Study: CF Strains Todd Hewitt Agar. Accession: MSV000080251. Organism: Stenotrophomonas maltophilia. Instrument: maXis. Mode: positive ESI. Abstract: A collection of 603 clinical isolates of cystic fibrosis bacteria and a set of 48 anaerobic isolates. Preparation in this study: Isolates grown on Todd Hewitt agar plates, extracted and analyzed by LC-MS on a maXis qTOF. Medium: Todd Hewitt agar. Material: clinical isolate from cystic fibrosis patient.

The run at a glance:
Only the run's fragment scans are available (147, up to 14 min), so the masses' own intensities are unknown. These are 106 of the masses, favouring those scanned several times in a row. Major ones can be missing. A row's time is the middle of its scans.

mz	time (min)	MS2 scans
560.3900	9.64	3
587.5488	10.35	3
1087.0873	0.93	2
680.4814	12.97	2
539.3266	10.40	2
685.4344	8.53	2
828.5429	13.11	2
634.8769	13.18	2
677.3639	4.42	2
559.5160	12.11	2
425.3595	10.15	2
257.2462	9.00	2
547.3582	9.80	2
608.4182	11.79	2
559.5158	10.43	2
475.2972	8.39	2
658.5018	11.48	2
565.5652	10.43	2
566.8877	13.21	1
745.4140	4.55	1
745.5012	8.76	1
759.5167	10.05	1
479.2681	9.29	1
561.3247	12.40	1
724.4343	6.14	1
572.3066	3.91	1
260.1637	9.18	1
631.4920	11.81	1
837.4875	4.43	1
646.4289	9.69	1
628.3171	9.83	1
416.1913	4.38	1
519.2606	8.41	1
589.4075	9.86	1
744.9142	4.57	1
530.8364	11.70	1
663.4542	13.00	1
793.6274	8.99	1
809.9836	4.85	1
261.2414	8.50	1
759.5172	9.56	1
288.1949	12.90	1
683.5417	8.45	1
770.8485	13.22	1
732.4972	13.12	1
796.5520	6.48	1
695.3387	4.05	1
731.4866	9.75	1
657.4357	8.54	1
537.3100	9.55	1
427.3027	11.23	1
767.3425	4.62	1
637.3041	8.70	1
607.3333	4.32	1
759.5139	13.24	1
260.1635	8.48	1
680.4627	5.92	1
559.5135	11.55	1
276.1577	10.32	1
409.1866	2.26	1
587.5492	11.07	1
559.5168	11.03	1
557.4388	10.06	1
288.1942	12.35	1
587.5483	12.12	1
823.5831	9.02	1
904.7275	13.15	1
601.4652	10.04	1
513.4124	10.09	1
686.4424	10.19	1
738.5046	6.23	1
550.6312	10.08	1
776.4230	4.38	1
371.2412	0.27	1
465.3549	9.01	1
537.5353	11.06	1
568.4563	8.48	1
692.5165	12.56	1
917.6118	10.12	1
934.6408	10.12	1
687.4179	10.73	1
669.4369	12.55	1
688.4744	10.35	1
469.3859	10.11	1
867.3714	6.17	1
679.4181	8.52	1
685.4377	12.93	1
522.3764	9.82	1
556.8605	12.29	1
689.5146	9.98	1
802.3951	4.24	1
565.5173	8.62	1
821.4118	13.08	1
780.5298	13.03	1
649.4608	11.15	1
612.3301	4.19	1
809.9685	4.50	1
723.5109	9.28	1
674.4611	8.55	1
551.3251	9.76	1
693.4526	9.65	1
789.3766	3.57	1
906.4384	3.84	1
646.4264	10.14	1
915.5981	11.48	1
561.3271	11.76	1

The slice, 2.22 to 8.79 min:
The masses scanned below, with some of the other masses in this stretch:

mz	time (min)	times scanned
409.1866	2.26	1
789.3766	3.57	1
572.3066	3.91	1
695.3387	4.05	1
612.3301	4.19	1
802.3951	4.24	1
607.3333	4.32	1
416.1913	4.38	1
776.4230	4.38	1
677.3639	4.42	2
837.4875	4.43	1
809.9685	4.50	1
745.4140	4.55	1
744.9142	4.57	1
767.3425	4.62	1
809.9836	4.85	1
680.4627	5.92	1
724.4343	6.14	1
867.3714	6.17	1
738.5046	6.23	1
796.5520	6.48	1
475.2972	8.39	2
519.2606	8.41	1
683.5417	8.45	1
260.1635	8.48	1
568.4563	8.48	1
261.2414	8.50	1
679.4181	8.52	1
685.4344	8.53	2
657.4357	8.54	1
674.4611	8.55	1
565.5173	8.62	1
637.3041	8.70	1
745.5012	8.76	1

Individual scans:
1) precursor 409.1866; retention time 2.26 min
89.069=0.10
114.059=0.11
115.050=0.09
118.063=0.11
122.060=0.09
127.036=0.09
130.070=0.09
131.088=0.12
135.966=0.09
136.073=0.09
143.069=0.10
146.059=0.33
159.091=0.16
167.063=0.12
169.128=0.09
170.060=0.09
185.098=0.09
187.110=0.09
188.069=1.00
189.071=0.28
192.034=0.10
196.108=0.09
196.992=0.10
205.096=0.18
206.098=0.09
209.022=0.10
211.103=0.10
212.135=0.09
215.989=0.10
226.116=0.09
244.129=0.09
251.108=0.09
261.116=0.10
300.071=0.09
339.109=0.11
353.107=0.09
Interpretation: Ion C22H25N4O4+, likely [M+H]+ of C22H24N4O4; structure open. (p = 0.80).
Peaks:
m/z 89.069 C3H9N2O+
m/z 115.050 C4H7N2O2+
m/z 122.060 C7H8NO+
m/z 143.069 C7H11O3+
m/z 159.091 C10H11N2+
m/z 170.060 C11H8NO+
m/z 187.110 C13H15O+
m/z 196.108 C9H14N3O2+
m/z 205.096 C11H13N2O2+
m/z 226.116 C10H16N3O3+
m/z 244.129 C10H18N3O4+
m/z 339.109 C17H15N4O4+ loss of C5H10

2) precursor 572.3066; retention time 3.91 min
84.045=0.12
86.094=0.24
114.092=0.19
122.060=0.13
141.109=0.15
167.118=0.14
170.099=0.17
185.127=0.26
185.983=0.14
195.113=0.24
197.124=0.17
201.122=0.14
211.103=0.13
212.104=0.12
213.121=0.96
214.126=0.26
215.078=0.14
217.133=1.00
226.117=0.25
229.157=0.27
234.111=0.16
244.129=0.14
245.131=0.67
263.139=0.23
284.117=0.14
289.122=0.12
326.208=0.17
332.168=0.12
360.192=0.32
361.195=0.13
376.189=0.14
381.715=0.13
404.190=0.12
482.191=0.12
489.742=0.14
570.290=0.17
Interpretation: Fragments with one fitting formula: 114.092 C6H12NO+, 84.045 C4H6NO+.

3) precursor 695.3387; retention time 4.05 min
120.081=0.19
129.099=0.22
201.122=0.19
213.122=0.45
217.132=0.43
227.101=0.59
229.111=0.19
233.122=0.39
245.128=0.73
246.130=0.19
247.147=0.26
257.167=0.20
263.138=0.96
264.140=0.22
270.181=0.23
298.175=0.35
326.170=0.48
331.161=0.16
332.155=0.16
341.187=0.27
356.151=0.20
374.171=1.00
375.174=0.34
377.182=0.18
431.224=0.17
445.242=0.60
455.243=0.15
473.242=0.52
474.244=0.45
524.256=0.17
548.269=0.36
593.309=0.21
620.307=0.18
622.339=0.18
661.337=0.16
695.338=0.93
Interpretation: Precursor loses C2H5NO2 to 620.307. Fragments with one fitting formula: 120.081 C8H10N+. Often a marker: 120.081 (phenylalanine immonium); isomers are possible.

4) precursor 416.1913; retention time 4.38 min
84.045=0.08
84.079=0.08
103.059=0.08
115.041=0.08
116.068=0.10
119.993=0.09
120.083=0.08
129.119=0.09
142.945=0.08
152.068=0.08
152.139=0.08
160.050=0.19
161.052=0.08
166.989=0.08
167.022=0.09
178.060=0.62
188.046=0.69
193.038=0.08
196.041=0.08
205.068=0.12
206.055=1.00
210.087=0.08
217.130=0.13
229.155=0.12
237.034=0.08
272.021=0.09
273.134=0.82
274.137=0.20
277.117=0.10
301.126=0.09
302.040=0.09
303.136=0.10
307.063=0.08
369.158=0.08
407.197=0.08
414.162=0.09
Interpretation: Fragments with one fitting formula: 84.079 C5H10N+, 84.045 C4H6NO+.

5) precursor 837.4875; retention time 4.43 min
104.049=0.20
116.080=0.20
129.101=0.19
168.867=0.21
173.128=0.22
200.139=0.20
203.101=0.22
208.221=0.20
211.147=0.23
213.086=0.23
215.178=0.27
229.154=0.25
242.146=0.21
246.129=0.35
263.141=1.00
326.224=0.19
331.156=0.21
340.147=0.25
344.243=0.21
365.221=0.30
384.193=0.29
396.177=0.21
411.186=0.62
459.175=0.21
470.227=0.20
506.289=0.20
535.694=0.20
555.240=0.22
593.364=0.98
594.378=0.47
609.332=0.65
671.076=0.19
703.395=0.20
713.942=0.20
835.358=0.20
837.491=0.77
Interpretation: Fragments with one fitting formula: 116.080 C4H10N3O+, 104.049 C7H6N+.

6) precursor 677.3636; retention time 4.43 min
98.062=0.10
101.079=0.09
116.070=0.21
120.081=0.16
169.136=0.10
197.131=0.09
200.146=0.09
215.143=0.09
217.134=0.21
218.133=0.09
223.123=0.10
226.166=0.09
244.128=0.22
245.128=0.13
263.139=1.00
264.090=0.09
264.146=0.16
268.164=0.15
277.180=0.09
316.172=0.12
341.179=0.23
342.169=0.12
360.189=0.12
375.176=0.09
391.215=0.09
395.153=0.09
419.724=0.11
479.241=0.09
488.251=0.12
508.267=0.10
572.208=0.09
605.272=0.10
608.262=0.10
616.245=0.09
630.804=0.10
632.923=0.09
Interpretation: Fragments with one fitting formula: 120.081 C8H10N+, 116.070 C5H10NO2+. Often a marker: 120.081 (phenylalanine immonium); isomers are possible.

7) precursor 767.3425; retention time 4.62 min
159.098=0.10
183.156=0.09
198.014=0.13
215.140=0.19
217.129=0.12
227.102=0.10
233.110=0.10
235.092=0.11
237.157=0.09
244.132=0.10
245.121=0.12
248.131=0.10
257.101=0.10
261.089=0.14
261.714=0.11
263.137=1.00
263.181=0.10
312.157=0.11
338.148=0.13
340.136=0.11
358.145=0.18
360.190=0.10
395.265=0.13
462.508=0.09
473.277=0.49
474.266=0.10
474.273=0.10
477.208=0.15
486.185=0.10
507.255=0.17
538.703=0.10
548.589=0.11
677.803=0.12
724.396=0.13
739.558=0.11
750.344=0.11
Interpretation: Tentative composition C38H51N6O9S+. (p = 0.73).
Peaks:
m/z 198.014 C6H4N3O5+
m/z 215.140 C10H19N2O3+
m/z 217.129 C8H17N4O3+
m/z 233.110 C13H17N2S+
m/z 244.132 C15H18NO2+
m/z 248.131 C11H22NO3S+
m/z 263.137 C14H19N2O3+

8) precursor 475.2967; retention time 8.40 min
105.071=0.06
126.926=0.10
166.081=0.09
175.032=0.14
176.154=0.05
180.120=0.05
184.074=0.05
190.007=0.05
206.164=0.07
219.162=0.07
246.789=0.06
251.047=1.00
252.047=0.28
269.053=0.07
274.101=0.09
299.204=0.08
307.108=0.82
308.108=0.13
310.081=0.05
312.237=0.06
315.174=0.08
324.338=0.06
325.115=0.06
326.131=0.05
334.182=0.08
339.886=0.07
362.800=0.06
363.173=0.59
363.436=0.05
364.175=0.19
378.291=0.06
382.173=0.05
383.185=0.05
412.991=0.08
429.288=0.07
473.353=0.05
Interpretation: Tentative composition C28H44O4P+. This scan alone may not settle the call.

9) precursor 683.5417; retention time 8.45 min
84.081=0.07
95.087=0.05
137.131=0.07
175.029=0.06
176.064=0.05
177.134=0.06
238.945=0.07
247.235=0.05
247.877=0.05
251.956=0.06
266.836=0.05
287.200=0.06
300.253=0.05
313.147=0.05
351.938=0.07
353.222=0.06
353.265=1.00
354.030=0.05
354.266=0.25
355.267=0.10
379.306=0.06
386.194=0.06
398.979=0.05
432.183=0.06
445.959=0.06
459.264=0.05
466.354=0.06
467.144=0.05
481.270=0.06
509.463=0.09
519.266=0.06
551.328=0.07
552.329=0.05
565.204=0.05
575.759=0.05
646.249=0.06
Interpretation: Composition C38H76NaO8+; not identified further. This scan alone may not settle the call. (p = 0.93).
Peaks:
m/z 137.131 C10H17+
m/z 287.200 C19H27O2+
m/z 379.306 C20H43O6+

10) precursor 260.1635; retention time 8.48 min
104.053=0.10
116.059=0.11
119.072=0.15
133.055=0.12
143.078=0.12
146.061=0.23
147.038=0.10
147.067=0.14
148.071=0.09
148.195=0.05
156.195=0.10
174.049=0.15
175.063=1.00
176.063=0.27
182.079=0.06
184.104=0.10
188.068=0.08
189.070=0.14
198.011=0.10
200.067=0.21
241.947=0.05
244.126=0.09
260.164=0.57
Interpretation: [M+H]+ of C16H21NO2, probably 2-heptyl-3-hydroxy-4(1H)-Quinolone, CCCCCCCc1nc2ccccc2c(O)c1O. (p = 0.72).
Peaks:
m/z 146.061 C9H8NO+
m/z 260.164 C16H22NO2+ (precursor)
Chance of each structure for C16H21NO2 [M+H]+:
2-heptyl-3-hydroxy-4(1H)-Quinolone, CCCCCCCc1nc2ccccc2c(O)c1O (72%)
something else (28%)

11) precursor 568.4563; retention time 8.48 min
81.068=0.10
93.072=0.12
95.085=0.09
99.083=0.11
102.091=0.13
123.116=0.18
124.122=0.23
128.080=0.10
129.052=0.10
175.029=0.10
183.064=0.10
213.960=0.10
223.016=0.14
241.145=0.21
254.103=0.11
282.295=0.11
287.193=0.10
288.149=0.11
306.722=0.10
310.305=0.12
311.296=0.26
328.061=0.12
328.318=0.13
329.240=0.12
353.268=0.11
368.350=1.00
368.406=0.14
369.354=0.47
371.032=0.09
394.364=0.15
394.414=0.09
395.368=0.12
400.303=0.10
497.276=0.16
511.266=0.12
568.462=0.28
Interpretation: Tentative composition C33H62NO6+. (p = 0.60).
Peaks:
m/z 81.068 C6H9+
m/z 95.085 C7H11+
m/z 102.091 C5H12NO+
m/z 123.116 C9H15+
m/z 183.064 C9H11O4+
m/z 254.103 C12H16NO5+
m/z 311.296 C20H39O2+
m/z 328.318 C20H42NO2+
m/z 353.268 C21H37O4+
m/z 368.350 C23H46NO2+
m/z 394.364 C25H48NO2+
m/z 400.303 C22H42NO5+
m/z 568.462 C33H62NO6+ (precursor)

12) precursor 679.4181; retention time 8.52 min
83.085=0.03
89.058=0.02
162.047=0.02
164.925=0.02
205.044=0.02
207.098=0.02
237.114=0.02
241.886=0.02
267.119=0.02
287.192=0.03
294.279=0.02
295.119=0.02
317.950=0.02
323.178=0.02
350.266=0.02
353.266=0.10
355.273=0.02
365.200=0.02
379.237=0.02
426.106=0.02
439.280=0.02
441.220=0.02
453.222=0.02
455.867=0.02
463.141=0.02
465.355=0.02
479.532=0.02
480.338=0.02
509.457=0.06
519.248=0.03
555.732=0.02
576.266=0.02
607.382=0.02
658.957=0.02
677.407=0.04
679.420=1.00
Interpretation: Tentative composition C39H60NaO8+. This ion alone may not settle the call.

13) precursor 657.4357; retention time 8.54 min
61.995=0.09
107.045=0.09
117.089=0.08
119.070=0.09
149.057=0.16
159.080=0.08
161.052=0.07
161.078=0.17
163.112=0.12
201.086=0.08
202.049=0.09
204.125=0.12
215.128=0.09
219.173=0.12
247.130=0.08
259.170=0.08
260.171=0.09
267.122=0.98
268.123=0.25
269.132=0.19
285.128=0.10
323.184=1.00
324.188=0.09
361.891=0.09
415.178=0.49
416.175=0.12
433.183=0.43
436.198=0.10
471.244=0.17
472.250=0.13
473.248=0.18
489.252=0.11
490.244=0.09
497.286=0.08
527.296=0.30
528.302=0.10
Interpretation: Tentative composition C39H61O8+. (p = 0.60).
Peaks:
m/z 119.070 C5H11O3+
m/z 159.080 C11H11O+
m/z 163.112 C11H15O+
m/z 215.128 C11H19O4+
m/z 219.173 C15H23O+
m/z 259.170 C17H23O2+
m/z 267.122 C14H19O5+
m/z 269.132 C21H17+
m/z 285.128 C21H17O+
m/z 323.184 C18H27O5+
m/z 433.183 C23H29O8+
m/z 497.286 C30H41O6+
m/z 527.296 C31H43O7+
Chance of each structure for C39H60O8 [M+H]+:
CC(C)(C)c1cc(CCC(=O)OCC(CO)(CO)COC(=O)CCc2cc(C(C)(C)C)c(O)c(C(C)(C)C)c2)cc(C(C)(C)C)c1O (20%)
CC(C)(C)c1cc(CCC(=O)OCC(C)(COC(=O)CCc2cc(C(C)(C)C)c(O)c(C(C)(C)C)c2)C(O)O)cc(C(C)(C)C)c1O (12%)
CC(C)(C)c1cc(CCC(=O)OCOCCCOCOC(=O)CCc2cc(C(C)(C)C)c(O)c(C(C)(C)C)c2)cc(C(C)(C)C)c1O (3%)
something else (65%)

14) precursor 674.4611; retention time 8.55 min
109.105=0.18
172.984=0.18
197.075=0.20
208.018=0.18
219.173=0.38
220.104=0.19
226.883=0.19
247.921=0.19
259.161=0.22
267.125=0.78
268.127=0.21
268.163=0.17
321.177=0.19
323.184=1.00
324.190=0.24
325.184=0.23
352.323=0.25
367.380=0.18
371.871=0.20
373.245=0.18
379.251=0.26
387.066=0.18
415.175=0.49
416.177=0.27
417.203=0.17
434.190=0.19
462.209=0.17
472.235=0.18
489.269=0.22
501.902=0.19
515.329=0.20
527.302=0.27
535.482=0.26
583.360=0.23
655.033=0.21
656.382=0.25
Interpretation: Tentative composition C39H64NO8+. This ion alone may not settle the call.

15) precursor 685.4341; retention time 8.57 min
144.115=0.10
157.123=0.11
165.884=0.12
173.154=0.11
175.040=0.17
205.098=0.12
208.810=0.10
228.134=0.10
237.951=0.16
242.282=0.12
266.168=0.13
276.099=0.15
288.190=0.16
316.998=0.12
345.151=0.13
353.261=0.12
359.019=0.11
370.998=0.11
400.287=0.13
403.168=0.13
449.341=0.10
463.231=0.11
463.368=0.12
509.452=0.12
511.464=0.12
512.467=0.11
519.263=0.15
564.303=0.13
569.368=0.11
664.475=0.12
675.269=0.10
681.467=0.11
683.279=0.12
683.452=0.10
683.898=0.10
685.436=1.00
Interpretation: Tentative composition C42H63NaO4P+. This ion alone may not settle the call.

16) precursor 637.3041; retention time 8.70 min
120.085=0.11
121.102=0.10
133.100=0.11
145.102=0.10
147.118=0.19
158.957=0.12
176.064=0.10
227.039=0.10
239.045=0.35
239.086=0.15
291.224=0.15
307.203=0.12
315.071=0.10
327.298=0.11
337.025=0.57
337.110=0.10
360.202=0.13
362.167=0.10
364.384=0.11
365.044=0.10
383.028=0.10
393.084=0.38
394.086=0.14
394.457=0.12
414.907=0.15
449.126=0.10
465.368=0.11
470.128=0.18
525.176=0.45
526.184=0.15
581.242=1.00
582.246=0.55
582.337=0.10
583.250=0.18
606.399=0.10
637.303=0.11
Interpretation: Tentative composition C23H46N6NaO13+. (p = 0.69).
Peaks:
m/z 121.102 C9H13+
m/z 133.100 C10H13+
m/z 145.102 C11H13+
m/z 147.118 C11H15+
m/z 176.064 C3H11N3NaO4+
m/z 291.224 C13H28N6Na+
m/z 327.298 C19H39N2O2+
m/z 360.202 C17H30NO7+
m/z 365.044 C9H14N2NaO12+
m/z 383.028 C7H12N4NaO13+
m/z 525.176 C15H30N6NaO13+
m/z 581.242 C19H38N6NaO13+ loss of C4H8
m/z 637.303 C23H46N6NaO13+ (precursor)
Chance of each structure for C23H46N6O13 [M+Na]+:
Neomycin, NCC1OC(OC2C(CO)OC(OC3C(O)C(N)CC(N)C3OC3OC(CN)C(O)C(O)C3N)C2O)C(N)C(O)C1O (21%)
something else (79%)

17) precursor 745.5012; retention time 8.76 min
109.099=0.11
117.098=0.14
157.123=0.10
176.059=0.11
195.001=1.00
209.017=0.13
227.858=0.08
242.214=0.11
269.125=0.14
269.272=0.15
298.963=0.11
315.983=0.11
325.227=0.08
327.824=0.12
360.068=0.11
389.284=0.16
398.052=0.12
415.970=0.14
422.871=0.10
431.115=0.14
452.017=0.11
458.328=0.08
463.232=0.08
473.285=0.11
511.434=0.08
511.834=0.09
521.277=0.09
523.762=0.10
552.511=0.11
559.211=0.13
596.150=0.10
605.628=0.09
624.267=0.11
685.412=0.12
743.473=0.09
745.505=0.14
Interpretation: Tentative composition C38H75NaO10P+.
Peaks:
m/z 157.123 C9H17O2+
m/z 195.001 C3H9NaO6P+
m/z 209.017 C4H11NaO6P+
m/z 269.125 C12H23NaO3P+
m/z 389.284 C28H37O+
m/z 473.285 C21H46O9P+
m/z 745.505 C38H75NaO10P+ (precursor)

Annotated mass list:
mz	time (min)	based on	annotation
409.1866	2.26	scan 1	probably C22H24N4O4 [M+H]+
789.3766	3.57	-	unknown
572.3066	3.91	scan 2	unknown
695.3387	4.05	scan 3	unknown
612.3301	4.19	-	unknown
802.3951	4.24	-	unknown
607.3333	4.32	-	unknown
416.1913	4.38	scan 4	unknown
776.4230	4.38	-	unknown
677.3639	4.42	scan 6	unknown
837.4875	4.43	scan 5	unknown
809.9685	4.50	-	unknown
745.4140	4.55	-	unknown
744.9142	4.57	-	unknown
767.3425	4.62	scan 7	tentatively C38H51N6O9S+
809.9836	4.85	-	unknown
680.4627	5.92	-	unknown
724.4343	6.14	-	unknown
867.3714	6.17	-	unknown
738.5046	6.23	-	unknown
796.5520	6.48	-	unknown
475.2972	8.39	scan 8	tentatively C28H44O4P+
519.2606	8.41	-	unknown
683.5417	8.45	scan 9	probably C38H76NaO8+
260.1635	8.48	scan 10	likely 2-heptyl-3-hydroxy-4(1H)-Quinolone, C16H21NO2 [M+H]+
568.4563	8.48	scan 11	tentatively C33H62NO6+
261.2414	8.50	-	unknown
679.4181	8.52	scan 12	tentatively C39H60NaO8+
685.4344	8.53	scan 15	tentatively C42H63NaO4P+
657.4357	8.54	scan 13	tentatively C39H61O8+
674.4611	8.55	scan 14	tentatively C39H64NO8+
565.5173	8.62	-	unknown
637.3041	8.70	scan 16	tentatively C23H46N6NaO13+
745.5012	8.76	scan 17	tentatively C38H75NaO10P+